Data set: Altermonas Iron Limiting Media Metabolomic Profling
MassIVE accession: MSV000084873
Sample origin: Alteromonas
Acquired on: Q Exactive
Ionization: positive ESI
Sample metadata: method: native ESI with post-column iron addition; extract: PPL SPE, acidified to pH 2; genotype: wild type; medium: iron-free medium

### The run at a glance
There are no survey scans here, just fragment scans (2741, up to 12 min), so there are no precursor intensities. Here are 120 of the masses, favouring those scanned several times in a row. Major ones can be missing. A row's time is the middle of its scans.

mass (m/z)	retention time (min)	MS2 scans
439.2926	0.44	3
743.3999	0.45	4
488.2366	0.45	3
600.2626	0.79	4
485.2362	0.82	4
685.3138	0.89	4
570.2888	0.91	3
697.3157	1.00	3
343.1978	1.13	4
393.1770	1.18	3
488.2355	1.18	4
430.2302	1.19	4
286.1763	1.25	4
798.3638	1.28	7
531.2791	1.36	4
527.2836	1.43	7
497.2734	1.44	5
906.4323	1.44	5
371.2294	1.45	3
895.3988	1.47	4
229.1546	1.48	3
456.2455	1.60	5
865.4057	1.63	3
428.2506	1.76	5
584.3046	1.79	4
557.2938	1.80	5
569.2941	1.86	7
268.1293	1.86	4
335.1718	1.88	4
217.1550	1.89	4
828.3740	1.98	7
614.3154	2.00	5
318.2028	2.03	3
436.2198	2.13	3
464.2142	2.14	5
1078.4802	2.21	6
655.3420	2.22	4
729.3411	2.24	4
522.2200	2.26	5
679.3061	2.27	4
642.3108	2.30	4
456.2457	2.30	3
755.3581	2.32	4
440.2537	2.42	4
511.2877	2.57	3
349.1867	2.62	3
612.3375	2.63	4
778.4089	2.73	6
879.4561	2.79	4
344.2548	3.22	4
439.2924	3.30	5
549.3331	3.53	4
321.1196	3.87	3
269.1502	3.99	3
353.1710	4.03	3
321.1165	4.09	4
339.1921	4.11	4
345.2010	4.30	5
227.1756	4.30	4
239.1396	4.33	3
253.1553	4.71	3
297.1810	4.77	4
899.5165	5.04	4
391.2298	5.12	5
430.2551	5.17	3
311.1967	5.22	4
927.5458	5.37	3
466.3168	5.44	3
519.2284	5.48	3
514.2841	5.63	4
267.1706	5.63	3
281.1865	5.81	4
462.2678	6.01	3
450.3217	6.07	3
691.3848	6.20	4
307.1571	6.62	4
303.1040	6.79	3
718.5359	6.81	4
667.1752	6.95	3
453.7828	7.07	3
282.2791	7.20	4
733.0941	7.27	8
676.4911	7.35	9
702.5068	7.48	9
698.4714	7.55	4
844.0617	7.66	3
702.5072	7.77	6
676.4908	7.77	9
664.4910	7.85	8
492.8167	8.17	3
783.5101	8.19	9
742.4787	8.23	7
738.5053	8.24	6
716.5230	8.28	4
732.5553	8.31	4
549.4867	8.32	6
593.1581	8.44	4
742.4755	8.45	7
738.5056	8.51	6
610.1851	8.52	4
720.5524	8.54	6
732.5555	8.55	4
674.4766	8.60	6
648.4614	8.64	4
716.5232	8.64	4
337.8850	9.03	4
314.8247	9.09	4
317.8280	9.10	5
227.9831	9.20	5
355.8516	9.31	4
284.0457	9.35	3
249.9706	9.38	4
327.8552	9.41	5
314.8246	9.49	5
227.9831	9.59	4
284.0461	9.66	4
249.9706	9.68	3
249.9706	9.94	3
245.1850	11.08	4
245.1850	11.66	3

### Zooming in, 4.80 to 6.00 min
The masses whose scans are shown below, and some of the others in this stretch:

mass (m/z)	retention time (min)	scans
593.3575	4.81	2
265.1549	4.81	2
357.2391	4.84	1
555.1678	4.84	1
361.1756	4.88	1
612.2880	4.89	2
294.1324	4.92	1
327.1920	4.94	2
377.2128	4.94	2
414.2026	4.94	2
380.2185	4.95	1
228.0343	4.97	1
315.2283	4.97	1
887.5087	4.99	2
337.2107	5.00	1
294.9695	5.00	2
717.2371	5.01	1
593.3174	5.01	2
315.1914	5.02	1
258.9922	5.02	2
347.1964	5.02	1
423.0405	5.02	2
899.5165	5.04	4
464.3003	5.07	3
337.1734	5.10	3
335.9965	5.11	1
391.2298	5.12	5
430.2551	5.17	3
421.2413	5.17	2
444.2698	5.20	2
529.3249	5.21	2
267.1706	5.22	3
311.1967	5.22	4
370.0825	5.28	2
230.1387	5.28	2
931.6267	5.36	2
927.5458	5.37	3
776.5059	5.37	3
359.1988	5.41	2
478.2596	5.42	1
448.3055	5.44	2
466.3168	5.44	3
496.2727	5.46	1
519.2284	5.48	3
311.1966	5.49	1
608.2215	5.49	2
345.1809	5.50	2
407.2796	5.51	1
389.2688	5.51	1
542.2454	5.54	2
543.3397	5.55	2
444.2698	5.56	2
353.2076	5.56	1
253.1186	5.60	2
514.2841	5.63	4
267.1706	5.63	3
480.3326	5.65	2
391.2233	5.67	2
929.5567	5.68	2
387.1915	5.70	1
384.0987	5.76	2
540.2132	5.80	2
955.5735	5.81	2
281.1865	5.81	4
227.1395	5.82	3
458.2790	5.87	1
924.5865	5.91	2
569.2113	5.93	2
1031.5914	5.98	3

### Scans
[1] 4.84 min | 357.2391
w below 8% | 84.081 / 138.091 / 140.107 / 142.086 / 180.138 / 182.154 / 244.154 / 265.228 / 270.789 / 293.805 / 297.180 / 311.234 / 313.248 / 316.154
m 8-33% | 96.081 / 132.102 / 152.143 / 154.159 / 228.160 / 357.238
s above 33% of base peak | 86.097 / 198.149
Likely formula C18H32N2O5 ([M+H]+, ion C18H33N2O5+). Class: Carboxylic acids and derivatives.
Annotated peaks:
  84.081: C5H10N+
  86.097: C5H12N+
  96.081: C6H10N+
  132.102: C6H14NO2+
  138.091: C8H12NO+
  152.143: C10H18N+
  154.159: C10H20N+
  182.154: C11H20NO+ (loss of C7H13NO4)
  198.149: C11H20NO2+ (loss of C7H13NO3)
  228.160: C12H22NO3+ (loss of C6H11NO2)
  244.154: C12H22NO4+ (loss of C6H11NO)
  311.234: C17H31N2O3+ (loss of CH2O2)
  357.238: C18H33N2O5+ precursor

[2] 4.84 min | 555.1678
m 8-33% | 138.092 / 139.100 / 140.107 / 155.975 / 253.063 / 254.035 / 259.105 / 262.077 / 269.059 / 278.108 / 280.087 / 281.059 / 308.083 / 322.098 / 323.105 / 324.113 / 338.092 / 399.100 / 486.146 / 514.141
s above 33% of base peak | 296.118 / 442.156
Fragments with one fitting formula: 140.107 C8H14NO+, 138.092 C8H12NO+.

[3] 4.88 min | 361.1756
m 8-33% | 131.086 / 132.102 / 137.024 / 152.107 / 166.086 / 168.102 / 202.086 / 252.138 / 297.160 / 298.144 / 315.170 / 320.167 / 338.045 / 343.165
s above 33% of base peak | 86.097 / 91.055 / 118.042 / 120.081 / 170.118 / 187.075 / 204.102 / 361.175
Likely formula C19H24N2O5 ([M+H]+, ion C19H25N2O5+).
Annotated peaks:
  86.097: C5H12N+
  91.055: C7H7+
  118.042: C8H6O+•
  120.081: C8H10N+
  131.086: C10H11+
  132.102: C6H14NO2+
  137.024: C7H5O3+
  152.107: C9H14NO+
  166.086: C9H12NO2+ (loss of C10H13NO3)
  168.102: C9H14NO2+ (loss of C10H11NO3)
  170.118: C9H16NO2+ (loss of C10H9NO3)
  187.075: C12H11O2+ (loss of C7H14N2O3)
  202.086: C12H12NO2+ (loss of C7H13NO3)
  204.102: C12H14NO2+ (loss of C7H11NO3)
  252.138: C17H18NO+ (loss of C2H7NO4)
  297.160: C18H21N2O2+ (loss of CH2O2 + H2O)
  298.144: C18H20NO3+ (loss of CH5NO2)
  315.170: C18H23N2O3+ (loss of CH2O2)
  343.165: C19H23N2O4+ (loss of H2O)
  361.175: C19H25N2O5+ precursor

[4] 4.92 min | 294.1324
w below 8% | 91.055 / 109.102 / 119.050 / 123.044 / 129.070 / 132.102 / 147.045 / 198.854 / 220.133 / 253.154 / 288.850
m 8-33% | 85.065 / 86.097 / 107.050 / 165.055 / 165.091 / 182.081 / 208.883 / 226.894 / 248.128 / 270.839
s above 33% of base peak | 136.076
Tentative composition C15H20NO5+. This scan alone may not settle the call.
Annotated peaks:
  85.065: C5H9O+
  86.097: C5H12N+
  107.050: C7H7O+ (loss of C8H13NO4)
  119.050: C8H7O+ (loss of C7H13NO4)
  123.044: C7H7O2+ (loss of C8H13NO3)
  136.076: C8H10NO+ (loss of C7H10O4)
  165.055: C9H9O3+ (loss of C6H11NO2)
  165.091: C10H13O2+ (loss of C5H7NO3)
  182.081: C9H12NO3+ (loss of C6H8O2)
  248.128: C14H18NO3+ (loss of CH2O2)

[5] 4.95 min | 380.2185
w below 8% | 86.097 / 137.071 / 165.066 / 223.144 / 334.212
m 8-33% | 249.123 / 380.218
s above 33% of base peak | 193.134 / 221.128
Composition C19H30N3O5+; not identified further. Class: Carboxylic acids and derivatives.
Annotated peaks:
  86.097: C5H12N+
  137.071: C7H9N2O+
  193.134: C11H17N2O+ (loss of C8H13NO4)
  221.128: C12H17N2O2+ (loss of C7H13NO3)
  249.123: C13H17N2O3+ (loss of C6H13NO2)
  334.212: C18H28N3O3+ (loss of CH2O2)
  380.218: C19H30N3O5+ precursor

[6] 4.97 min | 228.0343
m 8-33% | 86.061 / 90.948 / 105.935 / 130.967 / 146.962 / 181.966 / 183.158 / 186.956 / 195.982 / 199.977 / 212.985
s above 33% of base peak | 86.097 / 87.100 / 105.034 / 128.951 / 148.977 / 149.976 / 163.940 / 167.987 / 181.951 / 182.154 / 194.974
Fragments with one fitting formula: 86.061 C4H8NO+.

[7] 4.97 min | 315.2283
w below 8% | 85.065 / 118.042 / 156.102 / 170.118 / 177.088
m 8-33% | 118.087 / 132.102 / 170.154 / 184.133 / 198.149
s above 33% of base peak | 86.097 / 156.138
Likely formula C16H30N2O4 ([M+H]+, ion C16H31N2O4+). Class: Carboxylic acids and derivatives.
Annotated peaks:
  86.097: C5H12N+
  118.087: C5H12NO2+ (loss of C11H19NO2)
  132.102: C6H14NO2+ (loss of C10H17NO2)
  156.102: C8H14NO2+ (loss of C8H17NO2)
  156.138: C9H18NO+ (loss of C7H13NO3)
  170.118: C9H16NO2+ (loss of C7H15NO2)
  170.154: C10H20NO+ (loss of C6H11NO3)
  184.133: C10H18NO2+ (loss of C6H13NO2)
  198.149: C11H20NO2+ (loss of C5H11NO2)

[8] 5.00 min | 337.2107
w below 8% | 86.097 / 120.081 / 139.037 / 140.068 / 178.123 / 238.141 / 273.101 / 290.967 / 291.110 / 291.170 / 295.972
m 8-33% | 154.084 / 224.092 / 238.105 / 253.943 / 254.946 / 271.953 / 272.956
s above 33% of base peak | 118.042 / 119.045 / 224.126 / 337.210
Comes out with scan 7, and the two masses fit one molecule, C16H30N2O4, as [M+H]+ there and [M+Na]+ here. The ion is then C16H30N2NaO4+.
Annotated peaks:
  118.042: C8H6O+•
  119.045: C3H7N2O3+
  120.081: C8H10N+
  139.037: C5H8NaO3+ (loss of C11H22N2O)
  140.068: C5H11NNaO2+ (loss of C11H19NO2)
  154.084: C6H13NNaO2+ (loss of C10H17NO2)
  178.123: C11H16NO+
  224.126: C10H19NNaO3+ (loss of C6H11NO)
  238.105: C10H17NNaO4+ (loss of C6H13N)
  238.141: C11H21NNaO3+ (loss of C5H9NO)
  337.210: C16H30N2NaO4+ precursor

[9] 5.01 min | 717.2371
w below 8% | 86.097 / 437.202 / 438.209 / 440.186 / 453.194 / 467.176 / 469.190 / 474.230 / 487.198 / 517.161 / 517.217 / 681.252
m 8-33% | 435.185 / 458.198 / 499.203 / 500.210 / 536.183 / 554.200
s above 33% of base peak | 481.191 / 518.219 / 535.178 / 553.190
Tentative composition C33H42NaO16+.
Annotated peaks:
  437.202: C19H33O11+
  453.194: C17H34NaO12+
  487.198: C26H31O9+
  499.203: C20H35O14+
  535.178: C24H32NaO12+ (loss of C9H10O4)

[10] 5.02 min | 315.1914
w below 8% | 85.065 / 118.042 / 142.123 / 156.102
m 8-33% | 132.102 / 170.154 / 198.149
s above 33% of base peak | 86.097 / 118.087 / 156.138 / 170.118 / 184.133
Likely formula C15H26N2O5 ([M+H]+, ion C15H27N2O5+). Class: Carboxylic acids and derivatives.
Annotated peaks:
  86.097: C5H12N+
  118.087: C5H12NO2+ (loss of C10H15NO3)
  132.102: C6H14NO2+ (loss of C9H13NO3)
  156.102: C8H14NO2+ (loss of C7H13NO3)
  156.138: C9H18NO+ (loss of C6H9NO4)
  170.118: C9H16NO2+ (loss of C6H11NO3)
  170.154: C10H20NO+ (loss of C5H7NO4)
  184.133: C10H18NO2+ (loss of C5H9NO3)
  198.149: C11H20NO2+ (loss of C4H7NO3)

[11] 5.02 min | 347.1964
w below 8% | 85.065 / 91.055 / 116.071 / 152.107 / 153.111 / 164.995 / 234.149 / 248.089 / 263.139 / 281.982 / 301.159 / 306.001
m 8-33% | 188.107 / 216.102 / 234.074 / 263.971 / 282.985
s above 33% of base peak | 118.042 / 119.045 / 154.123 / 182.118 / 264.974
Likely formula C19H26N2O4 ([M+H]+, ion C19H27N2O4+).
Annotated peaks:
  118.042: C8H6O+•
  119.045: C3H7N2O3+
  152.107: C9H14NO+ (loss of C10H13NO3)
  154.123: C9H16NO+ (loss of C10H11NO3)
  182.118: C10H16NO2+ (loss of C9H11NO2)
  188.107: C12H14NO+ (loss of C7H13NO3)
  216.102: C13H14NO2+ (loss of C6H13NO2)
  234.149: C14H20NO2+ (loss of C5H7NO2)

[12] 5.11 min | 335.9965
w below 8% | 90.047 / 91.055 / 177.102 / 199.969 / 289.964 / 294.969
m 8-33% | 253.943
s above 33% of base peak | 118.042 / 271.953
Candidate ion formulas, none certain: C9H12N3O5P2S+ 0.11.

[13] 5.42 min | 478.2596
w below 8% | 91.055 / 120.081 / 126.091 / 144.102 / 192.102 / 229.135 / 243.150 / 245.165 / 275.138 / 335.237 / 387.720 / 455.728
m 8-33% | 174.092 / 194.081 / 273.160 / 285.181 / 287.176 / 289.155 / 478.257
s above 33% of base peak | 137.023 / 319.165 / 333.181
Fragments with one fitting formula: 144.102 C7H14NO2+, 126.091 C7H12NO+, 120.081 C8H10N+, 91.055 C7H7+.

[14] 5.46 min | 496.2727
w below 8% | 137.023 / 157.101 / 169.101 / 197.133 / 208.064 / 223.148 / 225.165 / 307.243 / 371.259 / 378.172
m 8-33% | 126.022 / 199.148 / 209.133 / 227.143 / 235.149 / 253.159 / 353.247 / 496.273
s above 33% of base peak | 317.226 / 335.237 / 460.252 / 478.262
Composition C26H42NO6S+; not identified further. Class: Steroids and steroid derivatives.
Annotated peaks:
  126.022: C2H8NO3S+
  137.023: C7H5O3+
  157.101: C12H13+
  169.101: C13H13+
  197.133: C15H17+
  199.148: C15H19+
  208.064: C7H14NO4S+
  209.133: C16H17+
  223.148: C17H19+
  225.165: C17H21+
  227.143: C16H19O+
  235.149: C18H19+
  253.159: C18H21O+
  307.243: C23H31+
  317.226: C24H29+
  335.237: C24H31O+
  353.247: C24H33O2+
  371.259: C24H35O3+ (loss of C2H7NO3S)
  378.172: C20H28NO4S+ (loss of C6H14O2)
  460.252: C26H38NO4S+ (loss of 2 H2O)
  478.262: C26H40NO5S+ (loss of H2O)
  496.273: C26H42NO6S+ precursor

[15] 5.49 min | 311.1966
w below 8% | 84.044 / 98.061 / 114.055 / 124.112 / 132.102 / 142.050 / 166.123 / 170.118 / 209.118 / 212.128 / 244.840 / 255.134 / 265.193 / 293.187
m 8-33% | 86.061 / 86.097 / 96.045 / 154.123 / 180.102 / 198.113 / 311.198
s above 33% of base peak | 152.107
Composition C16H27N2O4+; not identified further. Class: Carboxylic acids and derivatives.
Annotated peaks:
  86.061: C4H8NO+
  86.097: C5H12N+
  96.045: C5H6NO+
  98.061: C5H8NO+
  132.102: C6H14NO2+ (loss of C10H13NO2)
  142.050: C6H8NO3+ (loss of C10H19NO)
  152.107: C9H14NO+ (loss of C7H13NO3)
  154.123: C9H16NO+ (loss of C7H11NO3)
  166.123: C10H16NO+ (loss of C6H11NO3)
  170.118: C9H16NO2+ (loss of C7H11NO2)
  180.102: C10H14NO2+ (loss of C6H13NO2)
  198.113: C10H16NO3+ (loss of C6H11NO)
  311.198: C16H27N2O4+ precursor

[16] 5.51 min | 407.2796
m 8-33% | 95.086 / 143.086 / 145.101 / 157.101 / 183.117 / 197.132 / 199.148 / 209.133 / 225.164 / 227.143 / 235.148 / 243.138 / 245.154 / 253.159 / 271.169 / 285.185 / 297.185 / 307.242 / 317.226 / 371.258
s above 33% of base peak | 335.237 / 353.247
Tentatively 7-Ketodeoxycholic acid, CC(CCC(=O)O)C1CCC2C3C(=O)CC4CC(O)CCC4(C)C3CC(O)C12C (C24H38O5, [M+H]+). Class: Steroids and steroid derivatives.
Structure candidates for C24H38O5 [M+H]+, most likely first:
  7-Ketodeoxycholic acid, CC(CCC(=O)O)C1CCC2C3C(=O)CC4CC(O)CCC4(C)C3CC(O)C12C (0.50)
  CC(CCC(=O)O)C1CC(=O)C2C3CCC4CC(O)CCC4(C)C3CC(O)C12C (0.09)
  CC(CCC(=O)O)C1CCC2C3C(=O)CC4CC(O)CCC4(C)C3C(O)CC12C (0.04)
  something else (0.37)
Annotated peaks:
  95.086: C7H11+
  143.086: C11H11+
  145.101: C11H13+
  157.101: C12H13+
  183.117: C14H15+
  197.132: C15H17+
  199.148: C15H19+
  209.133: C16H17+
  245.154: C16H21O2+ (loss of C8H18O3)
  307.242: C23H31+
  317.226: C24H29+
  335.237: C24H31O+
  353.247: C24H33O2+ (loss of 3 H2O)
  371.258: C24H35O3+ (loss of 2 H2O)

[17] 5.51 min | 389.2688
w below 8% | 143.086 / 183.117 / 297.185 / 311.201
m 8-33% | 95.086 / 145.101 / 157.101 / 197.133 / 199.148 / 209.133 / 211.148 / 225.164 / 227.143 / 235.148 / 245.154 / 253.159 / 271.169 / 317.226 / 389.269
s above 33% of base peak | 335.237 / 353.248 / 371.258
Elutes with scan 16, and the two masses fit one molecule, C24H38O5, as [M+H]+ there and [M+H-H2O]+ here. So this ion is probably C24H37O4+.
Annotated peaks:
  95.086: C7H11+
  143.086: C11H11+
  145.101: C11H13+
  157.101: C12H13+
  183.117: C14H15+
  197.133: C15H17+ (loss of C9H20O4)
  199.148: C15H19+ (loss of C9H18O4)
  209.133: C16H17+
  211.148: C16H19+ (loss of C8H18O4)
  225.164: C17H21+ (loss of C7H16O4)
  227.143: C16H19O+ (loss of C8H18O3)
  245.154: C16H21O2+ (loss of C8H16O2)
  271.169: C18H23O2+ (loss of C6H14O2)
  311.201: C21H27O2+
  317.226: C24H29+
  335.237: C24H31O+ (loss of 3 H2O)
  353.248: C24H33O2+ (loss of 2 H2O)
  371.258: C24H35O3+ (loss of H2O)
  389.269: C24H37O4+ precursor

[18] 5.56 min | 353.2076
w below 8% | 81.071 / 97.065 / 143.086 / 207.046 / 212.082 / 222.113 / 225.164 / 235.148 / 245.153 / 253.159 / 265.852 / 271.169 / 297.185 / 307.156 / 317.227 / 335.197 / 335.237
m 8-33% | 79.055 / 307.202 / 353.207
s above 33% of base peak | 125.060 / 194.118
Likely formula C18H28N2O5 ([M+H]+, ion C18H29N2O5+). Class: Carboxylic acids and derivatives.
Annotated peaks:
  79.055: C6H7+
  81.071: C6H9+
  97.065: C6H9O+
  125.060: C7H9O2+
  194.118: C11H16NO2+ (loss of C7H13NO3)
  222.113: C12H16NO3+ (loss of C6H13NO2)
  307.202: C17H27N2O3+ (loss of CH2O2)
  353.207: C18H29N2O5+ precursor

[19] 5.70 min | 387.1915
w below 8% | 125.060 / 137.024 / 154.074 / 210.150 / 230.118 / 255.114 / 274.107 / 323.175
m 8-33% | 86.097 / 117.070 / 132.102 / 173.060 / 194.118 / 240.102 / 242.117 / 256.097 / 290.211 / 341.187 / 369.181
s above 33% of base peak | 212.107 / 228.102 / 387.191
Likely formula C21H26N2O5 ([M+H]+, ion C21H27N2O5+).
Structure candidates for C21H26N2O5 [M+H]+, most likely first:
  CCC(C)C(C(=O)O)N(C(=O)CCCC(C)=O)C(=O)c1cc2ccccc2[nH]1 (0.08)
  CC(=O)C(=O)C(Cc1cocc1Nc1ccccc1)NC(CC(C)C)C(=O)O (0.04)
  something else (0.88)
Annotated peaks:
  86.097: C5H12N+
  117.070: C9H9+
  125.060: C7H9O2+
  132.102: C6H14NO2+
  137.024: C7H5O3+
  173.060: C11H9O2+
  194.118: C11H16NO2+ (loss of C10H11NO3)
  212.107: C14H14NO+ (loss of C7H13NO4)
  228.102: C14H14NO2+ (loss of C7H13NO3)
  230.118: C14H16NO2+ (loss of C7H11NO3)
  240.102: C15H14NO2+ (loss of C6H13NO3)
  242.117: C15H16NO2+ (loss of C6H11NO3)
  255.114: C15H15N2O2+ (loss of C6H12O3)
  256.097: C15H14NO3+ (loss of C6H13NO2)
  323.175: C20H23N2O2+ (loss of CH2O2 + H2O)
  341.187: C20H25N2O3+ (loss of CH2O2)
  369.181: C21H25N2O4+ (loss of H2O)
  387.191: C21H27N2O5+ precursor

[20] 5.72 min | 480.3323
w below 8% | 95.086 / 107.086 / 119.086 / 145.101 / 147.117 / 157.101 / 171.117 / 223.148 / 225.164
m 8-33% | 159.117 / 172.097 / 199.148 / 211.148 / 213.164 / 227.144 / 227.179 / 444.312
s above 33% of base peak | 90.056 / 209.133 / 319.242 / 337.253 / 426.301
Neutral formula C27H45NO6 ([M+H]+); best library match Ala-CA, SMILES CC(NC(=O)CCC(C)C1CCC2C3C(O)CC4CC(O)CCC4(C)C3CC(O)C12C)C(=O)O.
Annotated peaks:
  90.056: C3H8NO2+
  95.086: C7H11+
  107.086: C8H11+
  119.086: C9H11+
  145.101: C11H13+
  147.117: C11H15+
  157.101: C12H13+
  159.117: C12H15+
  171.117: C13H15+
  172.097: C8H14NO3+
  199.148: C15H19+
  209.133: C16H17+
  211.148: C16H19+
  213.164: C16H21+
  223.148: C17H19+
  225.164: C17H21+
  227.144: C16H19O+
  227.179: C17H23+
  319.242: C24H31+
  337.253: C24H33O+
  426.301: C27H40NO3+ (loss of 3 H2O)
  444.312: C27H42NO4+ (loss of 2 H2O)

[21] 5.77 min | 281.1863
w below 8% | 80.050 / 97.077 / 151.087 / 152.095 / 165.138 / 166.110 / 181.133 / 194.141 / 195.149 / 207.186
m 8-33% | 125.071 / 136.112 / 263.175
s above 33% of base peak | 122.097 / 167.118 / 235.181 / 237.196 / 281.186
Composition C15H25N2O3+; not identified further.
Annotated peaks:
  80.050: C5H6N+
  97.077: C5H9N2+ (loss of C10H16O3)
  122.097: C8H12N+ (loss of C7H13NO3)
  125.071: C6H9N2O+ (loss of C9H16O2)
  136.112: C9H14N+ (loss of C6H11NO3)
  166.110: C9H14N2O+•
  167.118: C9H15N2O+ (loss of C6H10O2)
  181.133: C10H17N2O+ (loss of C5H8O2)
  195.149: C11H19N2O+ (loss of C4H6O2)
  207.186: C13H23N2+ (loss of C2H2O3)
  235.181: C14H23N2O+ (loss of CH2O2)
  237.196: C14H25N2O+ (loss of CO2)
  263.175: C15H23N2O2+ (loss of H2O)
  281.186: C15H25N2O3+ precursor

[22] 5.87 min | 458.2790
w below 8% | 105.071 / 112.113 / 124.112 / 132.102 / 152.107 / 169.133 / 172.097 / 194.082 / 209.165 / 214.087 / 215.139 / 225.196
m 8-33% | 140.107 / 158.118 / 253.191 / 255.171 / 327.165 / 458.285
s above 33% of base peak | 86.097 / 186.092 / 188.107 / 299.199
Fragments with one fitting formula: 158.118 C8H16NO2+, 140.107 C8H14NO+, 86.097 C5H12N+. Commonly read as 86.097 (leucine or isoleucine immonium), though other structures fit.

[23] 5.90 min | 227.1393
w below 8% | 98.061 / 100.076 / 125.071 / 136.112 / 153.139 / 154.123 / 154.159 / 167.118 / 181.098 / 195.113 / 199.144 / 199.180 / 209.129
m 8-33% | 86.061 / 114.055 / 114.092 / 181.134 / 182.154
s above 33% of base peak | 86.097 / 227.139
Likely formula C11H18N2O3 ([M+H]+, ion C11H19N2O3+). Class: Carboxylic acids and derivatives.
Structure candidates for C11H18N2O3 [M+H]+, most likely first:
  cyclo(L-Leu-L-4-Hyp), CC(C)CC1NC(=O)C2CC(O)CN2C1=O (0.15)
  CC(C)CC1NC(=O)C2C(O)CCN2C1=O (0.11)
  CCC(C)C1NC(=O)C2CC(O)CN2C1=O (0.06)
  CCC(C)C1NC(=O)C2C(O)CCN2C1=O (0.04)
  CC(C)CC1N=C(O)C2CCC(O)N2C1=O (0.03)
  something else (0.61)
Annotated peaks:
  86.061: C4H8NO+ (loss of C7H11NO2)
  86.097: C5H12N+ (loss of C6H7NO3)
  100.076: C5H10NO+ (loss of C6H9NO2)
  114.055: C5H8NO2+ (loss of C6H11NO)
  114.092: C6H12NO+ (loss of C5H7NO2)
  153.139: C9H17N2+ (loss of C2H2O3)
  167.118: C9H15N2O+ (loss of C2H4O2)
  181.134: C10H17N2O+ (loss of CH2O2)
  199.144: C10H19N2O2+ (loss of CO)
  209.129: C11H17N2O2+ (loss of H2O)
  227.139: C11H19N2O3+ precursor

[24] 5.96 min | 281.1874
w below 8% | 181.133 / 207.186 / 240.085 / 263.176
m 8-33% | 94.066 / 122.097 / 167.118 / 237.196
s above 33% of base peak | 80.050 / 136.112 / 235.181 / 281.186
Composition C15H25N2O3+; not identified further.
Annotated peaks:
  80.050: C5H6N+
  94.066: C6H8N+ (loss of C9H17NO3)
  122.097: C8H12N+ (loss of C7H13NO3)
  136.112: C9H14N+ (loss of C6H11NO3)
  167.118: C9H15N2O+ (loss of C6H10O2)
  235.181: C14H23N2O+ (loss of CH2O2)
  237.196: C14H25N2O+ (loss of CO2)
  263.176: C15H23N2O2+ (loss of H2O)
  281.186: C15H25N2O3+ precursor

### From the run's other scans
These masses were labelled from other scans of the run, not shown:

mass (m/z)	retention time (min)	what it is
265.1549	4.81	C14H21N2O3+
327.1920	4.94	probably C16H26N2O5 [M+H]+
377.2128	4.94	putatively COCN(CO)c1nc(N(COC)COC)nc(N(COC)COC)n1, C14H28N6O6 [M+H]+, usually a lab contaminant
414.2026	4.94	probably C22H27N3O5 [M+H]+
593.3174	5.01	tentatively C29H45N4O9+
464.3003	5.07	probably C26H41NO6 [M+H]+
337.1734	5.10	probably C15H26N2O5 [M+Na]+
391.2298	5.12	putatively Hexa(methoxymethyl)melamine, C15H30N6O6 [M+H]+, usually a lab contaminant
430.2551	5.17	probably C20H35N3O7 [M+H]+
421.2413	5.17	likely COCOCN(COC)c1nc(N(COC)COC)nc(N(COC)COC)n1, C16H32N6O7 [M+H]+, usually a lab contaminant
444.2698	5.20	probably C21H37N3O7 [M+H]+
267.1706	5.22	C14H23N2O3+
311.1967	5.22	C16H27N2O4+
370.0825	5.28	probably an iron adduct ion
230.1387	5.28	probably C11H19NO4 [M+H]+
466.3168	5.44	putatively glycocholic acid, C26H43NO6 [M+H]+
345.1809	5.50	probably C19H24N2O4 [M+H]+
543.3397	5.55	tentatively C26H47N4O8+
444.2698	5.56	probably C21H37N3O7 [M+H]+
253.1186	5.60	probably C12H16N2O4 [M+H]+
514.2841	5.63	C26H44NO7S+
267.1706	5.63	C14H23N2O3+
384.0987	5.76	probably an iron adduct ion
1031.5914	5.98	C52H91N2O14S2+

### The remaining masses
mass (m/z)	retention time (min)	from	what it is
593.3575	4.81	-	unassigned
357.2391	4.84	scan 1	probably C18H32N2O5 [M+H]+
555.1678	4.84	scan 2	unassigned
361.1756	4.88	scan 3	probably C19H24N2O5 [M+H]+
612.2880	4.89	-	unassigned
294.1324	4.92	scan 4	tentatively C15H20NO5+
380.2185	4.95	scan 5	C19H30N3O5+
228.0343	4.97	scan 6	unassigned
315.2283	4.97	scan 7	probably C16H30N2O4 [M+H]+
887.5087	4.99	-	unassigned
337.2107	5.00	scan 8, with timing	probably [M+Na]+ of the molecule that gives 315.2283 (C16H30N2O4)
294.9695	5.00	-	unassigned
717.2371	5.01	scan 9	tentatively C33H42NaO16+
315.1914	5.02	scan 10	probably C15H26N2O5 [M+H]+
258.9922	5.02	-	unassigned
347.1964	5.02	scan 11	probably C19H26N2O4 [M+H]+
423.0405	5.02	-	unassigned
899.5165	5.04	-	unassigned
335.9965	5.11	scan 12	unassigned
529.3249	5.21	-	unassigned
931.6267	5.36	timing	probably [2M+H]+ of the molecule that gives 466.3168 (putatively glycocholic acid)
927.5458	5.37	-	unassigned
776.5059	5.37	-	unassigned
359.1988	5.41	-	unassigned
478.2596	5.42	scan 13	unassigned
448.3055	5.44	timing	probably [M+H-H2O]+ of the molecule that gives 466.3168 (putatively glycocholic acid)
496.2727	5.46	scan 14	C26H42NO6S+
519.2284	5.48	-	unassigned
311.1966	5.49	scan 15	C16H27N2O4+
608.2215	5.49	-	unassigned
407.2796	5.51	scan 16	tentatively 7-Ketodeoxycholic acid, C24H38O5 [M+H]+
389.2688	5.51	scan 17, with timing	probably [M+H-H2O]+ of the molecule that gives 407.2796 (tentatively 7-Ketodeoxycholic acid)
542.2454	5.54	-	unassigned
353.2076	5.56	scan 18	probably C18H28N2O5 [M+H]+
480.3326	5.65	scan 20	putatively Ala-CA, C27H45NO6 [M+H]+
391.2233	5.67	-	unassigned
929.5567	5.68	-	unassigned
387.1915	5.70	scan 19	probably C21H26N2O5 [M+H]+
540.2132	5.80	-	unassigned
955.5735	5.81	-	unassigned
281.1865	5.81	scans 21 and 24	C15H25N2O3+
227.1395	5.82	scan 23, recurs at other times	probably C11H18N2O3 [M+H]+ (perhaps background, or a peak's tail)
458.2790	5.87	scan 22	unassigned
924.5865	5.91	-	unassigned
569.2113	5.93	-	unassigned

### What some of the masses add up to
- At 4.97 min, 2 masses probably come from one molecule, C16H30N2O4: 315.2283 [M+H]+ and 337.2107 [M+Na]+.
- At 5.44 min, 3 masses probably come from one molecule, putatively glycocholic acid (C26H43NO6): 466.3168 [M+H]+, 448.3055 [M+H-H2O]+ and 931.6267 [2M+H]+.
- At 5.51 min, 2 masses probably come from one molecule, tentatively 7-Ketodeoxycholic acid (C24H38O5): 407.2796 [M+H]+ and 389.2688 [M+H-H2O]+.